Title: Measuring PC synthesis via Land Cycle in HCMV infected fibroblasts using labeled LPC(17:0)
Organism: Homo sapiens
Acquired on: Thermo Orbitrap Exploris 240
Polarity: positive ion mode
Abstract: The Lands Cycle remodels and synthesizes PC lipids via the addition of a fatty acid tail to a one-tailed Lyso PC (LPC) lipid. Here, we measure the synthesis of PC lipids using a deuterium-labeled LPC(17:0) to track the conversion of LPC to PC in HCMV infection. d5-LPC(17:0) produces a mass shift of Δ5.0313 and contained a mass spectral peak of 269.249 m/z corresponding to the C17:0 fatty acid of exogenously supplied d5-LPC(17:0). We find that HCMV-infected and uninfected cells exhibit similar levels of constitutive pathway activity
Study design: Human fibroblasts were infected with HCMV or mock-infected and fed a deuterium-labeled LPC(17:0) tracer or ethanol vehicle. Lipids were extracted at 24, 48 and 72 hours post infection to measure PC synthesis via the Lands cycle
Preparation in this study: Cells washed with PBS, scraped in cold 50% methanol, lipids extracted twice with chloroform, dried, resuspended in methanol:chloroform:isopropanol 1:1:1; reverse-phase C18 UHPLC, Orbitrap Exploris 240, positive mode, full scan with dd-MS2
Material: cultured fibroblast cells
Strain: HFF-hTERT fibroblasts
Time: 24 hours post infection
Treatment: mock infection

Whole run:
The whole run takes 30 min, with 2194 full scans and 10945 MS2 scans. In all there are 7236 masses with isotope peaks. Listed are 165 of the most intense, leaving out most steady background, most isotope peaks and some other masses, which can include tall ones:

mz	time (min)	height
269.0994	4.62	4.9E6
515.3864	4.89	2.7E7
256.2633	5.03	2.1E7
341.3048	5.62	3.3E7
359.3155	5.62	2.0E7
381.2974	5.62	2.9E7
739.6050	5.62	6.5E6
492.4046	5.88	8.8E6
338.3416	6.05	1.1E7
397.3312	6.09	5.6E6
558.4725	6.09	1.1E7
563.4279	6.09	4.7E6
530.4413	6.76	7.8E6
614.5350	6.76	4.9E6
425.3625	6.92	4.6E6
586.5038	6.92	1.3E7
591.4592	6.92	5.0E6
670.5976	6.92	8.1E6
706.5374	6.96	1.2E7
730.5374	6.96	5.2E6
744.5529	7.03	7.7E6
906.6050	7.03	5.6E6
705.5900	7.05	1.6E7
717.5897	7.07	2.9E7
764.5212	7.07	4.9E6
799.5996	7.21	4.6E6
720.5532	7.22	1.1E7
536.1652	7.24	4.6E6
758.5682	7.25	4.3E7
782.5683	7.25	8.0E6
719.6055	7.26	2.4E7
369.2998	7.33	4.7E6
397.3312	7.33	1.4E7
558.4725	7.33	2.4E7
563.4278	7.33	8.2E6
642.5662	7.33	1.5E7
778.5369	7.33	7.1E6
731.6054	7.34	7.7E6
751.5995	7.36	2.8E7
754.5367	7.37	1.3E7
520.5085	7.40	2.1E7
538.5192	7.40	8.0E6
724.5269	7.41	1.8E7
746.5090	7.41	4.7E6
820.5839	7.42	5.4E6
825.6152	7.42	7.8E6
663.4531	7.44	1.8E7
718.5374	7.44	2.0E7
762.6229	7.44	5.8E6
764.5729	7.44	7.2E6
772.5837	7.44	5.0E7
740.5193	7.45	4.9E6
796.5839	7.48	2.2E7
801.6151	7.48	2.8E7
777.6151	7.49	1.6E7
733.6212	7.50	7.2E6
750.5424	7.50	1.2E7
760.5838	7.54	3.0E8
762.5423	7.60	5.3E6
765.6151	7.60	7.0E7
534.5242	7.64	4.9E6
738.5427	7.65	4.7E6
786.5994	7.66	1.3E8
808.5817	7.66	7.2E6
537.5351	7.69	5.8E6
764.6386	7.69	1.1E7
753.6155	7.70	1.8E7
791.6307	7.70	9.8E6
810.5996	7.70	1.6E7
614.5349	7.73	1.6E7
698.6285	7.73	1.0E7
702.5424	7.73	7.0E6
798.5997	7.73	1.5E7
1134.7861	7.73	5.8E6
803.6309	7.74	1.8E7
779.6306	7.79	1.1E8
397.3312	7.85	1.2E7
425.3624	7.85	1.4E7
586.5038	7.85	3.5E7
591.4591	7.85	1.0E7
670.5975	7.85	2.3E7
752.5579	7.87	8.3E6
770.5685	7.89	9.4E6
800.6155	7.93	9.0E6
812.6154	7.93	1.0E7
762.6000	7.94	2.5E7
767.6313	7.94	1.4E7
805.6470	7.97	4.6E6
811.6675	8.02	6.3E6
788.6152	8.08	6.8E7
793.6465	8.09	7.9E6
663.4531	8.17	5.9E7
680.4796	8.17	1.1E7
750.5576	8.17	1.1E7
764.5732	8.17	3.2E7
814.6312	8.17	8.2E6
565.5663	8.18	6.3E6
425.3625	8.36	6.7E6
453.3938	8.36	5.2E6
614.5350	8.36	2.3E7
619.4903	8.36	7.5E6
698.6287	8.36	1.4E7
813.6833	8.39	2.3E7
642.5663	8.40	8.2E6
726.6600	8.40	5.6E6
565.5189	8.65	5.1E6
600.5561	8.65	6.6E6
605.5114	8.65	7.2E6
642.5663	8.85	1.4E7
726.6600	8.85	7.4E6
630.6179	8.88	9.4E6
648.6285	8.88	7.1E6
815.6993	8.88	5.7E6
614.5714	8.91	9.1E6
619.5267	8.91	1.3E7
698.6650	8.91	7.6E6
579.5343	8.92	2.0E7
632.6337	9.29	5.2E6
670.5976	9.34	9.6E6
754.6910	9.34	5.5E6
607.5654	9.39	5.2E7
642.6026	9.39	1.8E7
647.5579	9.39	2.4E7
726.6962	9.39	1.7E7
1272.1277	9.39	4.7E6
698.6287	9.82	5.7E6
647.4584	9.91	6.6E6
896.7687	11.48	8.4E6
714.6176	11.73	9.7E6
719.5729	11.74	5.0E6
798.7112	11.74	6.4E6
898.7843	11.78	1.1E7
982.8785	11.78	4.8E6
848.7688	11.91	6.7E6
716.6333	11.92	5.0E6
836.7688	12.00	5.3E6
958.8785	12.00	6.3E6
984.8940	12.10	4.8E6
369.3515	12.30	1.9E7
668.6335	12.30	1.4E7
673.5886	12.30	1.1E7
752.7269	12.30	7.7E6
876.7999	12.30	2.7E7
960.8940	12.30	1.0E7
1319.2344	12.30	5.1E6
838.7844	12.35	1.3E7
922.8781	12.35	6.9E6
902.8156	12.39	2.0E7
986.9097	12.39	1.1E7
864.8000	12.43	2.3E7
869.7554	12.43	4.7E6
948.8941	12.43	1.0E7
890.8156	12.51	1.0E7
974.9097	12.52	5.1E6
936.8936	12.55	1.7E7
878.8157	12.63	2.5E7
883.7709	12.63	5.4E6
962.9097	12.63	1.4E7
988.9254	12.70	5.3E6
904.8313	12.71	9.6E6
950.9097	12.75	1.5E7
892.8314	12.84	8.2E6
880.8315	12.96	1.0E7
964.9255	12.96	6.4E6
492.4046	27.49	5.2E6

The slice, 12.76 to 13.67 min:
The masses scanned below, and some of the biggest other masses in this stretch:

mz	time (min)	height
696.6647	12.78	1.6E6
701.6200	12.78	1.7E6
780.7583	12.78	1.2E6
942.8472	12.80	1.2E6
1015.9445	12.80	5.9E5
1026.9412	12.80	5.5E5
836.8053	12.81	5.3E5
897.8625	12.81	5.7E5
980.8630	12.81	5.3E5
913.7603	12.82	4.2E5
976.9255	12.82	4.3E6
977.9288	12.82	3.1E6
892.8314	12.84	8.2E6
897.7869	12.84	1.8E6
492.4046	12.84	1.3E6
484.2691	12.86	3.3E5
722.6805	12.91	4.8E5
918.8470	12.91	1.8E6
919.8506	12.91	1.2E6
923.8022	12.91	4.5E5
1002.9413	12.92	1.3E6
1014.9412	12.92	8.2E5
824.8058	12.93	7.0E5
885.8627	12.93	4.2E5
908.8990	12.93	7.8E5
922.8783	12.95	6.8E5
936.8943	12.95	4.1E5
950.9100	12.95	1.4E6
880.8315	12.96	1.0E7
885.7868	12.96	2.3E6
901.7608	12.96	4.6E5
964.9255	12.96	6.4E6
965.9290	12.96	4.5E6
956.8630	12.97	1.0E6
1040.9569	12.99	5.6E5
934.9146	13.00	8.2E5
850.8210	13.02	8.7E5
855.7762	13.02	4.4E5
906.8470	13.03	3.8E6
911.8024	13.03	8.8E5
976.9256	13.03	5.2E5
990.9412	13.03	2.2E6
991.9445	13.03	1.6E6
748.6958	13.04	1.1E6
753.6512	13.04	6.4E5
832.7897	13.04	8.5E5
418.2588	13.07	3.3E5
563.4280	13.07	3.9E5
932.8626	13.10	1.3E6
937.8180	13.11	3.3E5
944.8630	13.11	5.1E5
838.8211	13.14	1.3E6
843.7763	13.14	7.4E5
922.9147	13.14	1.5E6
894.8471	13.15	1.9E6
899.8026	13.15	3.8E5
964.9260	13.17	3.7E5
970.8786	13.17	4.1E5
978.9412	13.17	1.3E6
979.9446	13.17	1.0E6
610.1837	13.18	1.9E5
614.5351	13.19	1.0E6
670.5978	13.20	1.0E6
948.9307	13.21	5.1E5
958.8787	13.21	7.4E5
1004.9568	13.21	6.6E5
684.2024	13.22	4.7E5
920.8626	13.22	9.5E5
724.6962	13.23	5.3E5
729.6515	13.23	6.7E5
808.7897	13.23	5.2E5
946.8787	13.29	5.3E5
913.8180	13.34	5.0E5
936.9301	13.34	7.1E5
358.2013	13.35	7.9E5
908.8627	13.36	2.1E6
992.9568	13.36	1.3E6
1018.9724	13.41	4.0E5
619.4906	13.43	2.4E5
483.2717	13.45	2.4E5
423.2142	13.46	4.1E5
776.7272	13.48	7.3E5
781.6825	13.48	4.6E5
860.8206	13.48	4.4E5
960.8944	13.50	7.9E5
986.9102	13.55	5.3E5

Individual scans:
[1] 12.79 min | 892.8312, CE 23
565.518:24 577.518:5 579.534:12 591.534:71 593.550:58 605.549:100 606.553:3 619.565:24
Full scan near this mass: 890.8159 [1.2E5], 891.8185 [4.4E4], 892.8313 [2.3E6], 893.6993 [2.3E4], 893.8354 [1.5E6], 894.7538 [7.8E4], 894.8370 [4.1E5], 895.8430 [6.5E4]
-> [M+NH4]+ of TG 53:1, C56H106O6 (rule-based lipid annotation).
Peaks: 619.565 = C40H75O4+ | 605.549 = C39H73O4+ | 593.550 = C38H73O4+ | 591.534 = C38H71O4+ | 579.534 = C37H71O4+ | 577.518 = C37H69O4+ | 565.518 = C36H69O4+

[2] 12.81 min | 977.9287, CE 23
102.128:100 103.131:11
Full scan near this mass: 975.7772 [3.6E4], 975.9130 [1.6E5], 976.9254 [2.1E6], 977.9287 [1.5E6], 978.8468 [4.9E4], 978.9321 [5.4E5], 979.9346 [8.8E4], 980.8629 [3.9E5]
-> Tentative composition C62H122NO6+. What was isolated is the M+1 isotope of that ion. Confidence 0.80.

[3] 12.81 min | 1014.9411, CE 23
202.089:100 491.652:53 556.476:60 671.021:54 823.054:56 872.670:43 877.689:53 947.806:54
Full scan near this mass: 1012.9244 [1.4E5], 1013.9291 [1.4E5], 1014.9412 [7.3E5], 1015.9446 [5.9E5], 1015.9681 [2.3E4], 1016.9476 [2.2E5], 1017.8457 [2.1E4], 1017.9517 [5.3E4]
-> Tentative composition C65H124NO6+. Much of the strong signal is not assigned to this ion.

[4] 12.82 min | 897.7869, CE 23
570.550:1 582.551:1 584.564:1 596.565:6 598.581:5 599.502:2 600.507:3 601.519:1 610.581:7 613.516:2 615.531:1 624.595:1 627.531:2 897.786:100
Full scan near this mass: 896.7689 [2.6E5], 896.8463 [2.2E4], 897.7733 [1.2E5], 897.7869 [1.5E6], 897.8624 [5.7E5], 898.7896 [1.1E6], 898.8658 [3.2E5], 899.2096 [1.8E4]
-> Elutes with scan 1, and the two masses fit one molecule, C56H106O6, as [M+NH4]+ there and [M+Na]+ here. That would make the ion C56H106NaO6+.

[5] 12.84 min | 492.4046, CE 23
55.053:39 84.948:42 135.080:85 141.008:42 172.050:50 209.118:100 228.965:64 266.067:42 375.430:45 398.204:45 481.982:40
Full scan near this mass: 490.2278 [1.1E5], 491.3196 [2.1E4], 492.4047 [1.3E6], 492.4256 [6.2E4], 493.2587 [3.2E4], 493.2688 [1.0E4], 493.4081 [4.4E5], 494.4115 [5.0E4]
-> Tentative composition C30H54NO4+. Much of the strong signal is not assigned to this ion.

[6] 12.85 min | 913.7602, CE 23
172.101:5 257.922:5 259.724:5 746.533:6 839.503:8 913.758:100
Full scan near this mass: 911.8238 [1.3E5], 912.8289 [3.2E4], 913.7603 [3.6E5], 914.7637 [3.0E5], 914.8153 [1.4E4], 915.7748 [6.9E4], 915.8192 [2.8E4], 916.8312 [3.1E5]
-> Elutes with scan 1, and the two masses fit one molecule, C56H106O6, as [M+NH4]+ there and [M+K]+ here. That would make the ion C56H106KO6+.

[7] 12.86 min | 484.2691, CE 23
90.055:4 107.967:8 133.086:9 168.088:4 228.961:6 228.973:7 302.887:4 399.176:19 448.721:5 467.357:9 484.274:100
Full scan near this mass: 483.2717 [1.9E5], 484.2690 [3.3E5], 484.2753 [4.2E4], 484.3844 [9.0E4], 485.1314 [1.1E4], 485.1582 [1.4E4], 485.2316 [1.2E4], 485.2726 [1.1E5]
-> Unassigned.

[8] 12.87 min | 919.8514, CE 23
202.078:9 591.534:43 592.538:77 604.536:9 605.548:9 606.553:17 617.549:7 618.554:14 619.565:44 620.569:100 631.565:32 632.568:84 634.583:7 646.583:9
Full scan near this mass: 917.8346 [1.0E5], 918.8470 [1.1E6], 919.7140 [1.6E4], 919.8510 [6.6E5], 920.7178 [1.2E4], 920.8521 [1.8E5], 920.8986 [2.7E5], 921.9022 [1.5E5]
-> Composition C58H112NO6+; not identified further. What was isolated is the M+1 isotope of that ion.

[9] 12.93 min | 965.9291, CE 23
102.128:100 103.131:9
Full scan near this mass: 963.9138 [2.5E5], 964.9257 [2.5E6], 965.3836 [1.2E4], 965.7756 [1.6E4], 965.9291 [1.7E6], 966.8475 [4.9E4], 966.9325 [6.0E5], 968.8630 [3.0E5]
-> Tentative composition C61H122NO6+. Confidence 0.78. Class: Glycerolipids. What was isolated is the M+1 isotope of that ion.

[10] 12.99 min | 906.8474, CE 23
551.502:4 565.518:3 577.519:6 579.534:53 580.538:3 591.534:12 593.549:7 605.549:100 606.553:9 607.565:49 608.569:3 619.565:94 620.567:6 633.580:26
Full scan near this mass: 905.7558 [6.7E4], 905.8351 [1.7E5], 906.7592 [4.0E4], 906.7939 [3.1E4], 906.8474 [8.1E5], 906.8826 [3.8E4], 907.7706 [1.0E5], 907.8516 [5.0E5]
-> Lipid: TG 54:1 (C57H108O6, [M+NH4]+).
Peaks: 633.580 = C41H77O4+ | 619.565 = C40H75O4+ | 607.565 = C39H75O4+ | 605.549 = C39H73O4+ | 593.549 = C38H73O4+ | 591.534 = C38H71O4+ | 579.534 = C37H71O4+ | 577.519 = C37H69O4+ | 551.502 = C35H67O4+

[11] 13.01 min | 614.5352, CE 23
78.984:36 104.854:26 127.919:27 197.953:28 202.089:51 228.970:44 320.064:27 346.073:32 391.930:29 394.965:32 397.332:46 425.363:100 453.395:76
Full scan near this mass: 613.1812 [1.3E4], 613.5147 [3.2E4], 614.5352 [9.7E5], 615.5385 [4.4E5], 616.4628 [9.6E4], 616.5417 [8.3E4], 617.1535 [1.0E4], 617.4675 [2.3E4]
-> C36H72NO6+; most likely C36H68O6 as [M+NH4]+. No structure assigned. Much of the strong signal is not assigned to this ion.

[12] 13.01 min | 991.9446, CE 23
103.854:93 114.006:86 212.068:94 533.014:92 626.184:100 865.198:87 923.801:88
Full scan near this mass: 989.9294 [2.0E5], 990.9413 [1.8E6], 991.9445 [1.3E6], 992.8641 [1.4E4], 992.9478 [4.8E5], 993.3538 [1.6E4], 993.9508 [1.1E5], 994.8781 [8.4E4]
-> Tentative composition C63H124NO6+. What was isolated is the M+1 isotope of that ion.

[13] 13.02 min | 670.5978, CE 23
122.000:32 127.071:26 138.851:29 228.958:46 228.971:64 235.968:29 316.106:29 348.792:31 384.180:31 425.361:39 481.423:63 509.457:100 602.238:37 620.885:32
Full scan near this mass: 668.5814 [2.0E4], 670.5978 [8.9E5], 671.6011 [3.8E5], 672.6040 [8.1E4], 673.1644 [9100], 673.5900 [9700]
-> C40H80NO6+; most likely C40H76O6 as [M+NH4]+. No structure assigned. Much of the strong signal is not assigned to this ion.

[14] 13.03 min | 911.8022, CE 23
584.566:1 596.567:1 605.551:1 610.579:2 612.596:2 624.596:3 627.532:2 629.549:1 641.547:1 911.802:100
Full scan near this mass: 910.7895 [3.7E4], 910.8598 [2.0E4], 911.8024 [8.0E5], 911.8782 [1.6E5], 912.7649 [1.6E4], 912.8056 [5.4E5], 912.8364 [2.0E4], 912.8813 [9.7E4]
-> Comes out with scan 10, and the two masses fit one molecule, C57H108O6, as [M+NH4]+ there and [M+Na]+ here. So this ion is probably C57H108NaO6+.

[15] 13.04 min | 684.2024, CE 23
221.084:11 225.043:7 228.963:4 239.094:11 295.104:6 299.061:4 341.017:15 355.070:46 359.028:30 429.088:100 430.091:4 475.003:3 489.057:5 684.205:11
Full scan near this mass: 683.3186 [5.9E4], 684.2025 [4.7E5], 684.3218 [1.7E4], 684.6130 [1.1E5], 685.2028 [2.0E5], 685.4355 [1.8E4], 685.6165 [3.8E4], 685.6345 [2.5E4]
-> Reads as siloxane background ion. Confidence 0.95.

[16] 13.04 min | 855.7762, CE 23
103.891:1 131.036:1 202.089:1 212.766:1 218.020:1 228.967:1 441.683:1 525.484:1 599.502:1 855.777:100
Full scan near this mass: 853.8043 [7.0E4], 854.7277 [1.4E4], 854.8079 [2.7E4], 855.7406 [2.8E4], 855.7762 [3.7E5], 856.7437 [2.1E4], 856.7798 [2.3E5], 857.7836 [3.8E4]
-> Tentative composition C54H104NaO5+. Another ion of the same compound would help confirm this.

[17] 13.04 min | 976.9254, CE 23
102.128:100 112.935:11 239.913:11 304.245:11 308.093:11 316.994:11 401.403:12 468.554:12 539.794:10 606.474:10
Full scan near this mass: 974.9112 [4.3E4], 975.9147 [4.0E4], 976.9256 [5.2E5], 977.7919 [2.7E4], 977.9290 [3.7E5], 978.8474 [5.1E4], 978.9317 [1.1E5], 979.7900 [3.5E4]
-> Tentative composition C62H122NO6+. Confidence 0.74. Class: Glycerolipids.

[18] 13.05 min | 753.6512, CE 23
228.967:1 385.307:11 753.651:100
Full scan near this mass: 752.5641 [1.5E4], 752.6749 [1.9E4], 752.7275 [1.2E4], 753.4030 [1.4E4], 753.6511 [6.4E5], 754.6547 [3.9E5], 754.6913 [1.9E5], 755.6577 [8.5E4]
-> Probably CE 24:3, C51H86O2, as [M+Na]+. Another ion of the same compound would help confirm this. Confidence 0.72.
Peaks: 753.651 = C51H86NaO2+ (precursor) | 385.307 = C24H42NaO2+

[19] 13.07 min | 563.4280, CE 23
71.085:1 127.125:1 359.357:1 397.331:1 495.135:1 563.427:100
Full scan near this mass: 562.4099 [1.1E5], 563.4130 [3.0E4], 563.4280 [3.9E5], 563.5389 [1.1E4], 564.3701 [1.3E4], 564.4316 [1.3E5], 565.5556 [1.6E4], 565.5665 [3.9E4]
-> Composition C32H60NaO6+; not identified further. Another ion of the same compound would help confirm this.

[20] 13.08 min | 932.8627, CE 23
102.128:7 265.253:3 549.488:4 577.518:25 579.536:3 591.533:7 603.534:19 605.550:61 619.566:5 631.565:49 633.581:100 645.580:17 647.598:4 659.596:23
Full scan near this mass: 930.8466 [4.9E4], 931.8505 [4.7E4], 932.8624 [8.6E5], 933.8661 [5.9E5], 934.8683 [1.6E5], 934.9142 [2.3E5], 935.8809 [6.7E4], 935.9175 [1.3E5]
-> triacylglycerol; TG 56:2; C59H110O6; [M+NH4]+. Sum composition; the individual chains are not resolved.
Peaks: 659.596 = C43H79O4+ | 647.598 = C42H79O4+ | 645.580 = C42H77O4+ | 633.581 = C41H77O4+ | 631.565 = C41H75O4+ | 619.566 = C40H75O4+ | 605.550 = C39H73O4+ | 603.534 = C39H71O4+ | 591.533 = C38H71O4+ | 577.518 = C37H69O4+ | 102.128 = C6H16N+

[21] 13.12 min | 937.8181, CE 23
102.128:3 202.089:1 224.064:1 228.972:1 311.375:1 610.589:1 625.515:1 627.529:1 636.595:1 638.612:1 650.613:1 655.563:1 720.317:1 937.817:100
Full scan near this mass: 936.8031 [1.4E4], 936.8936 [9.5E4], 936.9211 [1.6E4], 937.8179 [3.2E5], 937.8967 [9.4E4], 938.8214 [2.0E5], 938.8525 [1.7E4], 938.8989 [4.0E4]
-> Appears at about the same time as scan 20, and together they fit one molecule, C59H110O6, as [M+NH4]+ there and [M+Na]+ here. So this ion is probably C59H110NaO6+.

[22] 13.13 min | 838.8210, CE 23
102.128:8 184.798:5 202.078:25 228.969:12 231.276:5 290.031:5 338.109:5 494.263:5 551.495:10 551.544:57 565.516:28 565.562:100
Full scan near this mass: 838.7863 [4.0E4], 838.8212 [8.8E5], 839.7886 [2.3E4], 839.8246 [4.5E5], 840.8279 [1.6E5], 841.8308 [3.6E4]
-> Tentative composition C53H108NO5+.

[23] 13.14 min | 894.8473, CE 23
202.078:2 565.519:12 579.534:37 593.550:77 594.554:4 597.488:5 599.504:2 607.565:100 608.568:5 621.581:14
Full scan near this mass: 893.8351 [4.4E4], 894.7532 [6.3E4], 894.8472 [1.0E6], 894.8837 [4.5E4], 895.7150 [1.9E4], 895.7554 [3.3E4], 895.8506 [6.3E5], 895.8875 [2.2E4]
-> [M+NH4]+ of TG 53:0, C56H108O6 (rule-based lipid annotation).
Peaks: 621.581 = C40H77O4+ | 607.565 = C39H75O4+ | 593.550 = C38H73O4+ | 579.534 = C37H71O4+ | 565.519 = C36H69O4+

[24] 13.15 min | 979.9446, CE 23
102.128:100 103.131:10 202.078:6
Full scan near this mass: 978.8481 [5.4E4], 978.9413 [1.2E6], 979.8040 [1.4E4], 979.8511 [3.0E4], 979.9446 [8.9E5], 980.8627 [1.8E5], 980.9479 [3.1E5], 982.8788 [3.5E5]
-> Tentative composition C62H124NO6+. What was isolated is the M+1 isotope of that ion. Confidence 0.71.

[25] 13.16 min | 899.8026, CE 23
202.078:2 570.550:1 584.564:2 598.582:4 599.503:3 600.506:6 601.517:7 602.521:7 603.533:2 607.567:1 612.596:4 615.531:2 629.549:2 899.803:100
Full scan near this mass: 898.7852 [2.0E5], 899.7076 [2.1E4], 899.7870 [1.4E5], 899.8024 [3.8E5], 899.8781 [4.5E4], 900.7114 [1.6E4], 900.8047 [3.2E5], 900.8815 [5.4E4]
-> Comes out with scan 23, and together they fit one molecule, C56H108O6, as [M+NH4]+ there and [M+Na]+ here. That would make the ion C56H108NaO6+.

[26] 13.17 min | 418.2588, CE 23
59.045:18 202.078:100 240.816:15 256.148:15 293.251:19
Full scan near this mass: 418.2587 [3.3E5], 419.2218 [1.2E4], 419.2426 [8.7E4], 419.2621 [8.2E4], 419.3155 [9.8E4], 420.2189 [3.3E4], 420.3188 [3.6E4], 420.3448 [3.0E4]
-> Tentative composition C24H36NO5+. Another ion of the same compound would help confirm this. Confidence 0.73.
Peaks: 202.078 = C16H10+•

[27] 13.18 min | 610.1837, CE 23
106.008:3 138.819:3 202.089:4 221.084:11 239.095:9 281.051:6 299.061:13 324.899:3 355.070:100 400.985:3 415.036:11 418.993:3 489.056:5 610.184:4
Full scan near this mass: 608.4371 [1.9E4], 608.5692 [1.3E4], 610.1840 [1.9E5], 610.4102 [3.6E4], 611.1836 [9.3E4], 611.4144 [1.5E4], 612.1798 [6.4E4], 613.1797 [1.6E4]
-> Reads as siloxane background ion. Confidence 0.95.

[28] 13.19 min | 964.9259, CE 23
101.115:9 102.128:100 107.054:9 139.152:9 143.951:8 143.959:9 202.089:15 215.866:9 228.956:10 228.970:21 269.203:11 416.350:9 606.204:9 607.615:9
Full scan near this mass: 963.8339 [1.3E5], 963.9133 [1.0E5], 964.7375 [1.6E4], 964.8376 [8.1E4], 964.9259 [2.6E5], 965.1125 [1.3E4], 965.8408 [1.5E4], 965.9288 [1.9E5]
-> Tentative composition C61H122NO6+. Confidence 0.79. Class: Glycerolipids.

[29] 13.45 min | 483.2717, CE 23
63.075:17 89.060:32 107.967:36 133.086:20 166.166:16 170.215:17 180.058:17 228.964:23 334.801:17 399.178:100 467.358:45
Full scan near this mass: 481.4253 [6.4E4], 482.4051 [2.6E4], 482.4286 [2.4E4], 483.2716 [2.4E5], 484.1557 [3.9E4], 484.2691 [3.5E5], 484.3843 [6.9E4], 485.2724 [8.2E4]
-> Unassigned.

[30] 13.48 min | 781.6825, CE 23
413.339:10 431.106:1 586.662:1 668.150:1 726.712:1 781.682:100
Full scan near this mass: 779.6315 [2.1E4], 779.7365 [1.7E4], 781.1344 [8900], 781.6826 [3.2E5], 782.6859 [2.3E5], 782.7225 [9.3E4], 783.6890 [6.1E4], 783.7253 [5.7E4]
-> A weak lead: CE 26:3, C53H90O2, [M+Na]+. Another ion of the same compound would help confirm this. Confidence 0.69.
Peaks: 781.682 = C53H90NaO2+ (precursor) | 413.339 = C26H46NaO2+

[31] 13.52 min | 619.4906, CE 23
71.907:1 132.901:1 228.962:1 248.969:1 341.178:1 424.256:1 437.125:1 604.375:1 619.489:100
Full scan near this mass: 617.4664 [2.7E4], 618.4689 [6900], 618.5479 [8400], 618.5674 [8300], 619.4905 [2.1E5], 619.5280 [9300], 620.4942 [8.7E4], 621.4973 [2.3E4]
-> Composition C36H68NaO6+; not identified further. Another ion of the same compound would help confirm this.

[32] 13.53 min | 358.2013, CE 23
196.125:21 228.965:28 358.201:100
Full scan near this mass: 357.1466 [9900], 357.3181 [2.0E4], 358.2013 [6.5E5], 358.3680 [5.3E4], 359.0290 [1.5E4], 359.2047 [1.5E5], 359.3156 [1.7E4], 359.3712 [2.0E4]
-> Tentative composition C21H28NO4+. This scan alone may not settle the call.

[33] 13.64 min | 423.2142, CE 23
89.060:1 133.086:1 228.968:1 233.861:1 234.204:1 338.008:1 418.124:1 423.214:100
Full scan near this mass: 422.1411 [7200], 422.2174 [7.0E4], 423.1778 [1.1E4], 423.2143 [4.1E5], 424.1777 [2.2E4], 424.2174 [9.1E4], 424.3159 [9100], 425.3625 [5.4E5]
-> Tentative composition C24H32NaO5+. Another ion of the same compound would help confirm this.

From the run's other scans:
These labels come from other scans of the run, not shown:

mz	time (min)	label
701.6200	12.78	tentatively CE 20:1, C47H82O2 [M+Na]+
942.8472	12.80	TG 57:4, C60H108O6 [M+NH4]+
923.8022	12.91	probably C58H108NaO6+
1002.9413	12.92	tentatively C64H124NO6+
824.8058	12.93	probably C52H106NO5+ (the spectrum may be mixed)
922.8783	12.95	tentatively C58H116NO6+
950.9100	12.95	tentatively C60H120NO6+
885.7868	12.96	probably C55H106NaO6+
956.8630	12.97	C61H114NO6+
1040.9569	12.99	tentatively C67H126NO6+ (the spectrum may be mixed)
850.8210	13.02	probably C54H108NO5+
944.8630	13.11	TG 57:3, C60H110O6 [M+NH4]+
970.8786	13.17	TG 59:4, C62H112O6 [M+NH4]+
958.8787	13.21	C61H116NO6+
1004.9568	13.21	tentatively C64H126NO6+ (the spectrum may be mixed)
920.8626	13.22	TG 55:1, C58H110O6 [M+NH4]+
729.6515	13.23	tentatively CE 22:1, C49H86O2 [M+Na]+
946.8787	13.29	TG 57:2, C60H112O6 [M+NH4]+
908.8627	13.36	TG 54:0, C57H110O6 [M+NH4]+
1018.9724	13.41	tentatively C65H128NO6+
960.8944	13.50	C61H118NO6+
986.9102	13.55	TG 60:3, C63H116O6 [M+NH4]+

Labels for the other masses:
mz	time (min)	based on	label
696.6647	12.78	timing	probably [M+NH4]+ of the molecule that gives 701.6200 (tentatively CE 20:1)
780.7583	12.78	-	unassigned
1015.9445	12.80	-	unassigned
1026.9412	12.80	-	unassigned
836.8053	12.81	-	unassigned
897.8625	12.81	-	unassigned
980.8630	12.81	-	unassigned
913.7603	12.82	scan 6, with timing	probably [M+K]+ of the molecule that gives 892.8314 (TG 53:1)
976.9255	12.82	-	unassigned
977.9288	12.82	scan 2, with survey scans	probably an isotope peak of 976.9255
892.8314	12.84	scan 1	TG 53:1, C56H106O6 [M+NH4]+
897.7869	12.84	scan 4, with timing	probably [M+Na]+ of the molecule that gives 892.8314 (TG 53:1)
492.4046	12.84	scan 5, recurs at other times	tentatively C30H54NO4+ (the spectrum may be mixed) (perhaps background, or a peak's tail)
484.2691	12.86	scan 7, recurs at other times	unassigned (perhaps background, or a peak's tail)
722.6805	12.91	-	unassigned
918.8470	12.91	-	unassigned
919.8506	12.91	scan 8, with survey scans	probably an isotope peak of 918.8470
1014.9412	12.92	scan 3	tentatively C65H124NO6+ (the spectrum may be mixed)
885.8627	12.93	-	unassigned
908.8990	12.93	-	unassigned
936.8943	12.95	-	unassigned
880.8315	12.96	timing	probably [M+NH4]+ of the molecule that gives 885.7868 (C55H106O6)
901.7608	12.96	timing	probably [M+K]+ of the molecule that gives 885.7868 (C55H106O6)
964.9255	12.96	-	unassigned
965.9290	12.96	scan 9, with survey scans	probably an isotope peak of 964.9255
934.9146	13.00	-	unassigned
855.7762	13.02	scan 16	tentatively C54H104NaO5+
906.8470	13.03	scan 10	TG 54:1, C57H108O6 [M+NH4]+
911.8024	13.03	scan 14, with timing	probably [M+Na]+ of the molecule that gives 906.8470 (TG 54:1)
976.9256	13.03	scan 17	tentatively C62H122NO6+
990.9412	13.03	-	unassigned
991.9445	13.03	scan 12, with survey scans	probably an isotope peak of 990.9412
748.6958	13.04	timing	probably [M+NH4]+ of the molecule that gives 753.6512 (likely CE 24:3)
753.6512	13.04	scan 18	likely CE 24:3, C51H86O2 [M+Na]+
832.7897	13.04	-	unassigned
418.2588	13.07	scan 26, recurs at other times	tentatively C24H36NO5+ (perhaps background, or a peak's tail)
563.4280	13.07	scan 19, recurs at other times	probably C32H60NaO6+ (perhaps background, or a peak's tail)
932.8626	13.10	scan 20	TG 56:2, C59H110O6 [M+NH4]+
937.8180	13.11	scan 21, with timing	probably [M+Na]+ of the molecule that gives 932.8626 (TG 56:2)
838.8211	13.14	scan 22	tentatively C53H108NO5+
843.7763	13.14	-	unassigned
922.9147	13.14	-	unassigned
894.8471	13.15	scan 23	TG 53:0, C56H108O6 [M+NH4]+
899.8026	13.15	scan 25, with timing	probably [M+Na]+ of the molecule that gives 894.8471 (TG 53:0)
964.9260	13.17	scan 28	tentatively C61H122NO6+
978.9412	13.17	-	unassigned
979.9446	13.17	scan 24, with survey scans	probably an isotope peak of 978.9412
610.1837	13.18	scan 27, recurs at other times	probably a siloxane background ion (perhaps background, or a peak's tail)
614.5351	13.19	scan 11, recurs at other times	probably C36H68O6 [M+NH4]+ (the spectrum may be mixed) (perhaps background, or a peak's tail)
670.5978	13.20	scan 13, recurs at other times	probably C40H76O6 [M+NH4]+ (the spectrum may be mixed) (perhaps background, or a peak's tail)
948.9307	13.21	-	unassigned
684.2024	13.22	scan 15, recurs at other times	probably a siloxane background ion (perhaps background, or a peak's tail)
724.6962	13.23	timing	probably [M+NH4]+ of the molecule that gives 729.6515 (tentatively CE 22:1)
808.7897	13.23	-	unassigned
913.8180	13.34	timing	probably [M+Na]+ of the molecule that gives 908.8627 (TG 54:0)
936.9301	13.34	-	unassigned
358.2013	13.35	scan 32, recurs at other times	tentatively C21H28NO4+ (perhaps background, or a peak's tail)
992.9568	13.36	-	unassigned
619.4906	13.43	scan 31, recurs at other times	probably C36H68NaO6+ (perhaps background, or a peak's tail)
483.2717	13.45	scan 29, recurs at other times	unassigned (perhaps background, or a peak's tail)
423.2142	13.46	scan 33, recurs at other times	tentatively C24H32NaO5+ (perhaps background, or a peak's tail)
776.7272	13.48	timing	probably [M+NH4]+ of the molecule that gives 781.6825 (tentatively CE 26:3)
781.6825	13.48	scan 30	tentatively CE 26:3, C53H90O2 [M+Na]+
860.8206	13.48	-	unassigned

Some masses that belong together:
- At 12.78 min, 2 masses probably come from one molecule, tentatively CE 20:1 (C47H82O2): 701.6200 [M+Na]+ and 696.6647 [M+NH4]+.
- At 12.84 min, 3 masses probably come from one molecule, TG 53:1 (C56H106O6): 892.8314 [M+NH4]+, 897.7869 [M+Na]+ and 913.7603 [M+K]+.
- At 12.96 min, 3 masses probably come from one molecule, C55H106O6: 885.7868 [M+Na]+, 880.8315 [M+NH4]+ and 901.7608 [M+K]+.
- At 13.03 min, 2 masses probably come from one molecule, TG 54:1 (C57H108O6): 906.8470 [M+NH4]+ and 911.8024 [M+Na]+.
- At 13.04 min, 2 masses probably come from one molecule, likely CE 24:3 (C51H86O2): 753.6512 [M+Na]+ and 748.6958 [M+NH4]+.
- At 13.10 min, 2 masses probably come from one molecule, TG 56:2 (C59H110O6): 932.8626 [M+NH4]+ and 937.8180 [M+Na]+.
- At 13.15 min, 2 masses probably come from one molecule, TG 53:0 (C56H108O6): 894.8471 [M+NH4]+ and 899.8026 [M+Na]+.
- At 13.23 min, 2 masses probably come from one molecule, tentatively CE 22:1 (C49H86O2): 729.6515 [M+Na]+ and 724.6962 [M+NH4]+.
- At 13.36 min, 2 masses probably come from one molecule, TG 54:0 (C57H110O6): 908.8627 [M+NH4]+ and 913.8180 [M+Na]+.
- At 13.48 min, 2 masses probably come from one molecule, tentatively CE 26:3 (C53H90O2): 781.6825 [M+Na]+ and 776.7272 [M+NH4]+.